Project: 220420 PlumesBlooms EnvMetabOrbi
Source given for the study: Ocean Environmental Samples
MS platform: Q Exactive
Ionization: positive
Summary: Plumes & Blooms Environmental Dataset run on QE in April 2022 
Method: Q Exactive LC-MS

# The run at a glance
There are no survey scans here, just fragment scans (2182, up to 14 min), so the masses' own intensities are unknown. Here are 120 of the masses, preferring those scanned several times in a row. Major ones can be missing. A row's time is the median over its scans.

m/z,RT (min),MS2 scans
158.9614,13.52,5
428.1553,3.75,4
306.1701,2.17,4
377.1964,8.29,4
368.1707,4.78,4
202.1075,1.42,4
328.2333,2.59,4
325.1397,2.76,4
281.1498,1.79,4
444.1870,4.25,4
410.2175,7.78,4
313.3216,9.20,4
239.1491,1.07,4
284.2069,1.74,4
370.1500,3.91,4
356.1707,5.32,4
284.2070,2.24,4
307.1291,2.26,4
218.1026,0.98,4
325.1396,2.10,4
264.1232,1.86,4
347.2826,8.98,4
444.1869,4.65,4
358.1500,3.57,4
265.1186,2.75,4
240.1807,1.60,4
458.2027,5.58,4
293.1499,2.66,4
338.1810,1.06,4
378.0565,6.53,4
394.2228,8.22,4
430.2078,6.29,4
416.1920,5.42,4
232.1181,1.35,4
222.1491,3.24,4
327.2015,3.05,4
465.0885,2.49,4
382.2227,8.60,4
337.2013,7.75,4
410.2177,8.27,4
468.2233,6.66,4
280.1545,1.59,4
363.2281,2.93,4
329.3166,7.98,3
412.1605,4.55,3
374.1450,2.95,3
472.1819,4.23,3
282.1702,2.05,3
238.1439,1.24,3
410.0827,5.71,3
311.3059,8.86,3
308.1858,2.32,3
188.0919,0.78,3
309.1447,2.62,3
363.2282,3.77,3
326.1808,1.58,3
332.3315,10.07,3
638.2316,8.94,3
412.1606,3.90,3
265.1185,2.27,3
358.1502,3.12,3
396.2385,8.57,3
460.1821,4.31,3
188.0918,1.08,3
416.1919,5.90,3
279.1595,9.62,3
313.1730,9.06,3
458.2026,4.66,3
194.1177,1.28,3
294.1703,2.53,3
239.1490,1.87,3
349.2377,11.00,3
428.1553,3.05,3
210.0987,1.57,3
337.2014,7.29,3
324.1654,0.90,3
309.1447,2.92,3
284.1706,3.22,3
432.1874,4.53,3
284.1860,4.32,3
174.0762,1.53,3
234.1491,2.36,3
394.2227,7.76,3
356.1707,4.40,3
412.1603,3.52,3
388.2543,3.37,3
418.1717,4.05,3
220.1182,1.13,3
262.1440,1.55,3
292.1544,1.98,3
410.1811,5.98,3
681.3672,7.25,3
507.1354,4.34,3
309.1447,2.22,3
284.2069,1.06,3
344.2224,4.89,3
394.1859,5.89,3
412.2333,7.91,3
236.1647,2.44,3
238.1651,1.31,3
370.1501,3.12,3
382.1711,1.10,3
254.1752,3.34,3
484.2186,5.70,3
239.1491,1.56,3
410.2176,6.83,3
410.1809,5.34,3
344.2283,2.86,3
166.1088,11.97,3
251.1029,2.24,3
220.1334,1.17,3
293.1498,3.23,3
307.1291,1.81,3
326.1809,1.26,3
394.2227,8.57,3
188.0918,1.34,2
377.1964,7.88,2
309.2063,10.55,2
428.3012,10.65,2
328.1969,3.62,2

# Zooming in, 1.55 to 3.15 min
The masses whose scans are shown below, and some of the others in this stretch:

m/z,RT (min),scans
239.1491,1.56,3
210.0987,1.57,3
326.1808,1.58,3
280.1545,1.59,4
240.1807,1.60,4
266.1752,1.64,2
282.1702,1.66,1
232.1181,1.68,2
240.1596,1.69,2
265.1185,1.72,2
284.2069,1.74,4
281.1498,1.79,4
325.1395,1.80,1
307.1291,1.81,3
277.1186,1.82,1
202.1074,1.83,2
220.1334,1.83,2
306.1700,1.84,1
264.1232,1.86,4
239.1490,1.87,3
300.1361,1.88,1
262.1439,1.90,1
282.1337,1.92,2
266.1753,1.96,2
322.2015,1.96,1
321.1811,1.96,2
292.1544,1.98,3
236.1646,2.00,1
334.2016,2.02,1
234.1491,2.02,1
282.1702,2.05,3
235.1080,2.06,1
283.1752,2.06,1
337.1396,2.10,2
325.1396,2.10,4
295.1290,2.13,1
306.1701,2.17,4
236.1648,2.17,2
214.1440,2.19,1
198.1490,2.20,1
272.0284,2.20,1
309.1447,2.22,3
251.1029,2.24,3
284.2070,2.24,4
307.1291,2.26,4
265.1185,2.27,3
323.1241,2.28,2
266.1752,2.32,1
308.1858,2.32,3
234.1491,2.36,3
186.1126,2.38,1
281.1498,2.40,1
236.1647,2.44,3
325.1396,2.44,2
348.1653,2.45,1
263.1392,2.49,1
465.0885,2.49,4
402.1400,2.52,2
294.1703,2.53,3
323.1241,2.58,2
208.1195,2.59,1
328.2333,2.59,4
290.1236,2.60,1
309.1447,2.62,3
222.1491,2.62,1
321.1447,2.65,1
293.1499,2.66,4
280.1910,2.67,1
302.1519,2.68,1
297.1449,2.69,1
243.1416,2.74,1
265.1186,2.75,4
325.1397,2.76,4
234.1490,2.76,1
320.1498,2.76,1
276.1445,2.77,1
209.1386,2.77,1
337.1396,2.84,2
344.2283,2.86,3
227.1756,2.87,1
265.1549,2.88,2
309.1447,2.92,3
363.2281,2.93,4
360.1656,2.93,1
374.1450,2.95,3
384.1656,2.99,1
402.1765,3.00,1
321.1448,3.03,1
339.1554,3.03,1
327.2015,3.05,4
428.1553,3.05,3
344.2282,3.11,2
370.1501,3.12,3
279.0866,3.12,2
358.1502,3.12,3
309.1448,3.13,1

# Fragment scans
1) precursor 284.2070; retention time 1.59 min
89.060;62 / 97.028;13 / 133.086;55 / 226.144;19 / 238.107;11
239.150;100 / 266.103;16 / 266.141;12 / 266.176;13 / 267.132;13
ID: Neutral losses: C2H7N to 239.150. Assigned ions: 239.150 C10H23O6+, 89.060 C4H9O2+. Ion C12H30NO6+, likely [M+NH4]+ of C12H26O6; structure open.

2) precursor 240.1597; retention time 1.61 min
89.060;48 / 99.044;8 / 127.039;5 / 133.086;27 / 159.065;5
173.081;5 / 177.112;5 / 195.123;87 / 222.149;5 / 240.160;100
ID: Best ion formula, uncertain: C13H22NO3+. The call may need more than this one scan.

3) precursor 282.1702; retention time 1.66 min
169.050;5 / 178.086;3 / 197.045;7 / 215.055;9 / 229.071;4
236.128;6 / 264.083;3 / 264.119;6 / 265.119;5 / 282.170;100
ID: Neutral losses: C2H6O to 236.128. Assigned ions: 236.128 C13H18NO3+, 178.086 C10H12NO2+, 169.050 C8H9O4+. Best ion formula, uncertain: C15H24NO4+.

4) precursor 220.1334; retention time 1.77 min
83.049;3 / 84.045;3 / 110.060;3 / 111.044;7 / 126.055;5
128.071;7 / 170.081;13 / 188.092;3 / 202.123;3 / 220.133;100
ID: Neutral losses: H2O to 202.123. Assigned product ions: 128.071 C6H10NO2+, 126.055 C6H8NO2+, 111.044 C6H7O2+. Ion formula C13H18NO2+; adduct and structure open. Possibly formed in the source.

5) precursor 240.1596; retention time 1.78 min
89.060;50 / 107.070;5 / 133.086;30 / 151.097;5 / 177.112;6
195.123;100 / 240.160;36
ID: Best ion formula, uncertain: C13H22NO3+. The call may need more than this one scan.

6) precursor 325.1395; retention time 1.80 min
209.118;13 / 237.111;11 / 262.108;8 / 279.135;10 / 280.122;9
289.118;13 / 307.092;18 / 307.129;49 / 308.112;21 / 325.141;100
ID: Neutral losses: NH3 to 308.112, H2O to 307.129, 2 H2O to 289.118, CH2O2 to 279.135. Fragments: 307.129 C15H19N2O5+, 289.118 C15H17N2O4+, 209.118 C12H17O3+. Ion C15H21N2O6+, likely [M+H]+ of C15H20N2O6; structure open.

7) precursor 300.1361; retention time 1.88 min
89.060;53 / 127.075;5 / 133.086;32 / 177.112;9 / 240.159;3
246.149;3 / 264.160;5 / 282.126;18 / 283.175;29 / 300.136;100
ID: Neutral losses: H2O to 282.126, HCl to 264.160. Low-mass fragments fit 133.086 C6H13O3+, 127.075 C7H11O2+, 89.060 C4H9O2+.

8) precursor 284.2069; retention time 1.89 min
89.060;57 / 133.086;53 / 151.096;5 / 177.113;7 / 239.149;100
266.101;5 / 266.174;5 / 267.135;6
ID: Neutral losses: C2H7N to 239.149. Fragments: 239.149 C10H23O6+, 133.086 C6H13O3+, 89.060 C4H9O2+. [M+NH4]+ of C12H26O6; best candidate, uncertain: 3,6,9,12,15-Pentaoxaheptadecan-1-ol, CCOCCOCCOCCOCCOCCO. Class: Organooxygen compounds.
Candidates for C12H26O6 [M+NH4]+, with the chance of each: 3,6,9,12,15-Pentaoxaheptadecan-1-ol, CCOCCOCCOCCOCCOCCO: 52% | other: 48%

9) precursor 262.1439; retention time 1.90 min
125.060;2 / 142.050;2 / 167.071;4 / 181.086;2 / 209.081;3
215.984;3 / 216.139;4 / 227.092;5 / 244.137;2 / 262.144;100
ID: Neutral losses: CH2O2 to 216.139. Assigned ions: 216.139 C14H18NO+, 167.071 C9H11O3+. Ion formula C15H20NO3+; adduct and structure open.
Candidates for C15H19NO3 [M+H]+, with the chance of each: O=C1C=C2C(CCN3C(=O)CC4CCCCC243)CO1: 10% | other: 90%

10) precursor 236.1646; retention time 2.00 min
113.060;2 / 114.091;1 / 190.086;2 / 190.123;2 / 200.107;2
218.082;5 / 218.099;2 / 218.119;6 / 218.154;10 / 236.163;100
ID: Neutral losses: H2O to 218.154, C2H6O to 190.123. Low-mass fragments fit 114.091 C6H12NO+, 113.060 C6H9O2+.

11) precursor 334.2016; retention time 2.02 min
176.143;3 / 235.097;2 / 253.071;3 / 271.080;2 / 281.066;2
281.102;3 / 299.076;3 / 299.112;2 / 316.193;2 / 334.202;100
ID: Fragment formulas: 235.097 C13H15O4+, 176.143 C12H18N+. Best ion formula, uncertain: C19H28NO4+.

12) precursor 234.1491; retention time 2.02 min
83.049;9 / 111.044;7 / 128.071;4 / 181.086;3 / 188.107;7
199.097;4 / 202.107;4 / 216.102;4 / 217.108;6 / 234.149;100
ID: Neutral losses: C2H6O to 188.107. Ion formula C14H20NO2+; adduct and structure open. This scan alone may not settle the call.

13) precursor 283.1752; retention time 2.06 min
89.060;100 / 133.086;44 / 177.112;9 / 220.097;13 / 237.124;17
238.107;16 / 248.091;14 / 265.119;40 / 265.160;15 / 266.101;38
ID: Low-mass fragments fit 133.086 C6H13O3+, 89.060 C4H9O2+.

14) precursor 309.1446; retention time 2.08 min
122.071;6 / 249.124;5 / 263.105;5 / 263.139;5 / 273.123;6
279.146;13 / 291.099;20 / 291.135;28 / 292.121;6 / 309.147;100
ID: Neutral losses: H2O to 291.135, 2 H2O to 273.123, CH2O2 to 263.139, C2H4O2 to 249.124. Low-mass fragments fit 122.071 C6H8N3+.

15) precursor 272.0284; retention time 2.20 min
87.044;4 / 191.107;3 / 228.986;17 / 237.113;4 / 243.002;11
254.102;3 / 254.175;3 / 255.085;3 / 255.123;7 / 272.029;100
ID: No annotation.

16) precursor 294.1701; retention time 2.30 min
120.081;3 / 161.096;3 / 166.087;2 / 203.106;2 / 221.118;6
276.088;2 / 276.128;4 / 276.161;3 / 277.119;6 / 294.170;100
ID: Neutral losses: H2O to 276.161, C3H9NO2 to 203.106. Assigned ions: 276.161 C16H22NO3+, 221.118 C13H17O3+, 120.081 C8H10N+. Best ion formula, uncertain: C16H24NO4+.

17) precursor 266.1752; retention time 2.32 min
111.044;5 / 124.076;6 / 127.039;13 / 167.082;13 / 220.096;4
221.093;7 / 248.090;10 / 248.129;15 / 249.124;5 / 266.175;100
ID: Best ion formula, uncertain: C15H24NO3+.

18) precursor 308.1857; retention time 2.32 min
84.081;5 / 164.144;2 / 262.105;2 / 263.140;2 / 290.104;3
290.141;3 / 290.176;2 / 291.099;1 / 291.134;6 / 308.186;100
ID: Neutral losses: H2O to 290.176. Best ion formula, uncertain: C17H26NO4+. This scan alone may not settle the call.

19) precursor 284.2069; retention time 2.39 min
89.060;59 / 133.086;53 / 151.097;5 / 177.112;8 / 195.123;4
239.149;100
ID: Neutral losses: C2H7N to 239.149. Assigned ions: 239.149 C10H23O6+, 133.086 C6H13O3+, 89.060 C4H9O2+. [M+NH4]+ of C12H26O6; best candidate, uncertain: 3,6,9,12,15-Pentaoxaheptadecan-1-ol, CCOCCOCCOCCOCCOCCO. Class: Organooxygen compounds.
Candidates for C12H26O6 [M+NH4]+, with the chance of each: 3,6,9,12,15-Pentaoxaheptadecan-1-ol, CCOCCOCCOCCOCCOCCO: 55% | other: 45%

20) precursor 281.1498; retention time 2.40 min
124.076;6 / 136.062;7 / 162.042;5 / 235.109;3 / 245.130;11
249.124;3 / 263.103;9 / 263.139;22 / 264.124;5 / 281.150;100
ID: Neutral losses: NH3 to 264.124, H2O to 263.139, CH4O to 249.124, 2 H2O to 245.130. Fragments: 263.139 C14H19N2O3+, 245.130 C14H17N2O2+, 124.076 C7H10NO+. Best ion formula, uncertain: C14H21N2O4+.

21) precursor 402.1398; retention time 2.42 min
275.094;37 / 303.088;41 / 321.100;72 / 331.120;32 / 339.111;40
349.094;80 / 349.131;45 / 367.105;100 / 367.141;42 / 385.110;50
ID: Ion formula C17H24NO10+; adduct and structure open. This scan alone may not settle the call.

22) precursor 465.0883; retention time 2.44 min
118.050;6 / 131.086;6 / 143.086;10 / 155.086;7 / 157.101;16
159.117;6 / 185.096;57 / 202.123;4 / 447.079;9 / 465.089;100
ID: Neutral losses: H2O to 447.079. Low-mass fragments fit 159.117 C12H15+, 157.101 C12H13+, 155.086 C12H11+, 143.086 C11H11+, 131.086 C10H11+.

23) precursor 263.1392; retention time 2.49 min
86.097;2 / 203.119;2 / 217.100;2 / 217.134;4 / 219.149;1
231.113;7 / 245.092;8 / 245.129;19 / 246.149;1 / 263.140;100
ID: Neutral losses: H2O to 245.129, CH4O to 231.113, CH2O2 to 217.134. Fragment formulas: 245.129 C14H17N2O2+, 231.113 C13H15N2O2+, 217.134 C13H17N2O+, 86.097 C5H12N+. Best ion formula, uncertain: C14H19N2O3+.

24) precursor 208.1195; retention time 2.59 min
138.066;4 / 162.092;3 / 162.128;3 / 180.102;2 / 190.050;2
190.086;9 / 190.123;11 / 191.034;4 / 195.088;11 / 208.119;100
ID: Best ion formula, uncertain: C9H14N5O+. The call may need more than this one scan.

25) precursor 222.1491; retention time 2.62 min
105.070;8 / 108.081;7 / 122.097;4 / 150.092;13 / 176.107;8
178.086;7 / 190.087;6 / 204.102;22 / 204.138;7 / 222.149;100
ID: Neutral losses: H2O to 204.138, C2H6O to 176.107. Peaks explained: 176.107 C11H14NO+, 150.092 C9H12NO+, 105.070 C8H9+. Best ion formula, uncertain: C13H20NO2+.

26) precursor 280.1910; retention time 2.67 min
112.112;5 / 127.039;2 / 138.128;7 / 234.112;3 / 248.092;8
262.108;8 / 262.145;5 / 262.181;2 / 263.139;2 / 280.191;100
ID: Neutral losses: H2O to 262.181. Best ion formula, uncertain: C16H26NO3+. The call may need more than this one scan.

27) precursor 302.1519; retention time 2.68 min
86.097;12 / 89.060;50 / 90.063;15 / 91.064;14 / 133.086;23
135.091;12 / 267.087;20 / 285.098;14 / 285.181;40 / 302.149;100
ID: Low-mass fragments fit 133.086 C6H13O3+, 89.060 C4H9O2+, 86.097 C5H12N+.

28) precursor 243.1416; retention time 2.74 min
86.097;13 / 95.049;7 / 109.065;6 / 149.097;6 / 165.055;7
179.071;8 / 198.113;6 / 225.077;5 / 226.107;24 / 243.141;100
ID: Low-mass fragments fit 109.065 C7H9O+, 95.049 C6H7O+, 86.097 C5H12N+.

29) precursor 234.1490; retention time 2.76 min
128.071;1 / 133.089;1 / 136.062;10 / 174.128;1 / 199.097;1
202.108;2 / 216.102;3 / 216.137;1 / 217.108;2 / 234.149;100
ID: Neutral losses: C2H4O2 to 174.128. Peaks explained: 174.128 C12H16N+, 128.071 C6H10NO2+. Ion formula C14H20NO2+; adduct and structure open.

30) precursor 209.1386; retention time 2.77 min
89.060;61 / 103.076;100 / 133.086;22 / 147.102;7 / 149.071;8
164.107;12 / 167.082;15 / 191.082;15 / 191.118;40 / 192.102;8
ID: Ion C9H21O5+, likely [M+H]+ of C9H20O5; structure open. This scan alone may not settle the call.
Candidates for C9H20O5 [M+H]+, with the chance of each: COCCOCCOCCOCCO: 36% | other: 64%

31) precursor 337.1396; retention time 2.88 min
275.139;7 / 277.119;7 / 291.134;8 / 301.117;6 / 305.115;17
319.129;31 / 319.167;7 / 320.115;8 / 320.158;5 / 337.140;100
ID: Neutral losses: H2O to 319.129, CH4O to 305.115, CH2O2 to 291.134, C2H4O2 to 277.119. Peaks explained: 319.129 C16H19N2O5+, 291.134 C15H19N2O4+. Ion C16H21N2O6+, likely [M+H]+ of C16H20N2O6; structure open.

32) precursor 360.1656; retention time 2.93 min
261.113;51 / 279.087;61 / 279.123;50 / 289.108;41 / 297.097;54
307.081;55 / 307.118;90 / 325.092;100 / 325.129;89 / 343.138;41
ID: Neutral losses: NH3 to 343.138, H2O + NH3 to 325.129. Fragment formulas: 325.129 C16H21O7+, 307.118 C16H19O6+, 297.097 C14H17O7+, 279.123 C15H19O5+, 279.087 C14H15O6+, 261.113 C15H17O4+. Ion formula C16H26NO8+; adduct and structure open.

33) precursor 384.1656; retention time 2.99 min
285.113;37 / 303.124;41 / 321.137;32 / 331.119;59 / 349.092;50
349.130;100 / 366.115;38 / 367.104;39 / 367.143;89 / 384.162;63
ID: No confident match or formula.

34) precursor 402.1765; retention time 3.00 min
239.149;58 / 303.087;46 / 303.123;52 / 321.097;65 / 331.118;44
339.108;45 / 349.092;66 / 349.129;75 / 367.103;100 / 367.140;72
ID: Neutral losses: H2O + NH3 to 367.140. Peaks explained: 367.140 C18H23O8+, 349.129 C18H21O7+. Ion C18H28NO9+, likely [M+NH4]+ of C18H24O9; structure open.

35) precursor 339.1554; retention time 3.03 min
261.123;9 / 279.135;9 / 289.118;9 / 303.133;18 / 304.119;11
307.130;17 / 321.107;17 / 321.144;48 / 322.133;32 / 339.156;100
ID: Neutral losses: H2O to 321.144, CH4O to 307.130, H2O + NH3 to 304.119, C2H4O2 to 279.135. Peaks explained: 321.144 C16H21N2O5+, 307.130 C15H19N2O5+, 261.123 C14H17N2O3+. Ion formula C16H23N2O6+; adduct and structure open.

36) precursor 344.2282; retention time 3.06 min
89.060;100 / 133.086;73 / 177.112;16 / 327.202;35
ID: Assigned ions: 133.086 C6H13O3+, 89.060 C4H9O2+. Best structure, with high confidence: heptaethylene glycol, OCCOCCOCCOCCOCCOCCOCCO (C14H30O8, [M+NH4]+). Class: Organooxygen compounds.
Candidates for C14H30O8 [M+NH4]+, with the chance of each: heptaethylene glycol, OCCOCCOCCOCCOCCOCCOCCO: 96% | other: 4%

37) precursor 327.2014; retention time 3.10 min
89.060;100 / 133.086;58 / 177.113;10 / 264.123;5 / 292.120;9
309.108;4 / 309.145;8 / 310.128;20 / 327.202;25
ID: Elutes with scan 36, and together they fit one molecule, C14H30O8, as [M+NH4]+ there and [M+H]+ here. Assigned ions: 177.113 C8H17O4+, 133.086 C6H13O3+, 89.060 C4H9O2+. Tentatively heptaethylene glycol, OCCOCCOCCOCCOCCOCCOCCO or a related isomer (C14H30O8, [M+H]+).
Candidates for C14H30O8 [M+H]+, with the chance of each: heptaethylene glycol, OCCOCCOCCOCCOCCOCCOCCO: 14% | other: 86%

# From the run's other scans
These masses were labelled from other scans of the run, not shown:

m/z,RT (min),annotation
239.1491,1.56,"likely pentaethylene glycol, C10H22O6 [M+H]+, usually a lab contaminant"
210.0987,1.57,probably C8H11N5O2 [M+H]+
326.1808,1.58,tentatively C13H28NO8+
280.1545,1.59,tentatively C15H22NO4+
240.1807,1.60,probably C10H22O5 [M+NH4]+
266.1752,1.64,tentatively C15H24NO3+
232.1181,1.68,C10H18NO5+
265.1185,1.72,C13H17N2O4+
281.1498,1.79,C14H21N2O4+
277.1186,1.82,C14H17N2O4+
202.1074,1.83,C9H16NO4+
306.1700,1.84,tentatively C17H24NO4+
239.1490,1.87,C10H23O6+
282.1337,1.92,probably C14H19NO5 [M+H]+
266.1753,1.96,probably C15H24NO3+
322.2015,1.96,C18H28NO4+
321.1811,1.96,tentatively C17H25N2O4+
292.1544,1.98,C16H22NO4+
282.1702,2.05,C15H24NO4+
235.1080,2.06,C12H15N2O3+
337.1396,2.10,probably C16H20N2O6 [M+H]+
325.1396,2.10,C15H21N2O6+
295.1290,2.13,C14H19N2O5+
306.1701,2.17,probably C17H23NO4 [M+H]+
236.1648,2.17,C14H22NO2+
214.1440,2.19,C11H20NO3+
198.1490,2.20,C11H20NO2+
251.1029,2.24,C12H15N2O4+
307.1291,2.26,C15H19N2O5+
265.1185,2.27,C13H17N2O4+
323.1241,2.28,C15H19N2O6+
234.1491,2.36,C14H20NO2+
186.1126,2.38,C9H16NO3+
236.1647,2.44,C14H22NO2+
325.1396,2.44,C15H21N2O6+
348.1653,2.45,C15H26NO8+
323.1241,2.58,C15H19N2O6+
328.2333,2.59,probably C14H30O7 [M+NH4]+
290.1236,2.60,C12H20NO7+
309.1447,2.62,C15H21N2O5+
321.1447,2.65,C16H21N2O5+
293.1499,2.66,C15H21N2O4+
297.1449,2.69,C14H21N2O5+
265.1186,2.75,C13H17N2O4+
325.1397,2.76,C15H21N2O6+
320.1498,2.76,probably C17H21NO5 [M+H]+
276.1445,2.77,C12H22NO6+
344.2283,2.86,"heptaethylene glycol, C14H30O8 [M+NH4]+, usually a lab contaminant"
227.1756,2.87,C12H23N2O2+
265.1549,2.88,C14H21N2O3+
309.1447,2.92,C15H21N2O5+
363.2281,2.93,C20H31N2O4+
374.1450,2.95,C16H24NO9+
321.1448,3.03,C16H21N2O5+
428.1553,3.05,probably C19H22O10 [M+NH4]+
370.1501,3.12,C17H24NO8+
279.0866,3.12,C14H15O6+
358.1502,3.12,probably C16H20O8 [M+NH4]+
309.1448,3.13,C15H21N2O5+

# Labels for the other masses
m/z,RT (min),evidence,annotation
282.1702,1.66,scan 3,tentatively C15H24NO4+
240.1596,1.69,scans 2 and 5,tentatively C13H22NO3+
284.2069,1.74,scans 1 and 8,"tentatively 3,6,9,12,15-Pentaoxaheptadecan-1-ol, C12H26O6 [M+NH4]+, usually a lab contaminant"
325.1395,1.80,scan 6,probably C15H20N2O6 [M+H]+
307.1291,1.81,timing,probably [M+H-H2O]+ of the molecule that gives 325.1395 (C15H20N2O6)
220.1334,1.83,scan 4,C13H18NO2+
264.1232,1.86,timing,probably [M+H-H2O]+ of the molecule that gives 282.1337 (C14H19NO5)
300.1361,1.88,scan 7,unassigned
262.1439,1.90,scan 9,C15H20NO3+
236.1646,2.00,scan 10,unassigned
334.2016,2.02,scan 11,tentatively C19H28NO4+
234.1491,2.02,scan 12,probably C14H20NO2+
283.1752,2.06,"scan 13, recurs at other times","unassigned (perhaps background, or a peak's tail)"
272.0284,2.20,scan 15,unassigned
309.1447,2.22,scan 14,unassigned
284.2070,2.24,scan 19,"tentatively 3,6,9,12,15-Pentaoxaheptadecan-1-ol, C12H26O6 [M+NH4]+, usually a lab contaminant"
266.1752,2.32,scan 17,tentatively C15H24NO3+
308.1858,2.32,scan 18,tentatively C17H26NO4+
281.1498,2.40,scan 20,tentatively C14H21N2O4+
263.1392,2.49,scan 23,tentatively C14H19N2O3+
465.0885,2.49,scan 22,unassigned
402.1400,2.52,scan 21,probably C17H24NO10+
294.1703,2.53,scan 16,tentatively C16H24NO4+
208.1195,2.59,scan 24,tentatively C9H14N5O+
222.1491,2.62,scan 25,tentatively C13H20NO2+
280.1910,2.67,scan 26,tentatively C16H26NO3+
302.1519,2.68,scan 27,unassigned
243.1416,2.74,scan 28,unassigned
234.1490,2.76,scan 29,probably C14H20NO2+
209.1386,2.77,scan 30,probably C9H20O5 [M+H]+
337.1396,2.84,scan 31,probably C16H20N2O6 [M+H]+
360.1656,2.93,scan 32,C16H26NO8+
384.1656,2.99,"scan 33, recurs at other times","unassigned (perhaps background, or a peak's tail)"
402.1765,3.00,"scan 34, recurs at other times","probably C18H24O9 [M+NH4]+ (perhaps background, or a peak's tail)"
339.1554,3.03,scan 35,probably C16H23N2O6+
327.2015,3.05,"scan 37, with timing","probably [M+H]+ of the molecule that gives 344.2282 (heptaethylene glycol), usually a lab contaminant"
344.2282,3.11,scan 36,"heptaethylene glycol, C14H30O8 [M+NH4]+, usually a lab contaminant"

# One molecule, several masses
- At 1.80 min, 2 masses probably come from one molecule, C15H20N2O6: 325.1395 [M+H]+ and 307.1291 [M+H-H2O]+.
- At 1.92 min, 2 masses probably come from one molecule, C14H19NO5: 282.1337 [M+H]+ and 264.1232 [M+H-H2O]+.
- At 3.11 min, 2 masses probably come from one molecule, heptaethylene glycol (C14H30O8), usually a lab contaminant: 344.2282 [M+NH4]+ and 327.2015 [M+H]+.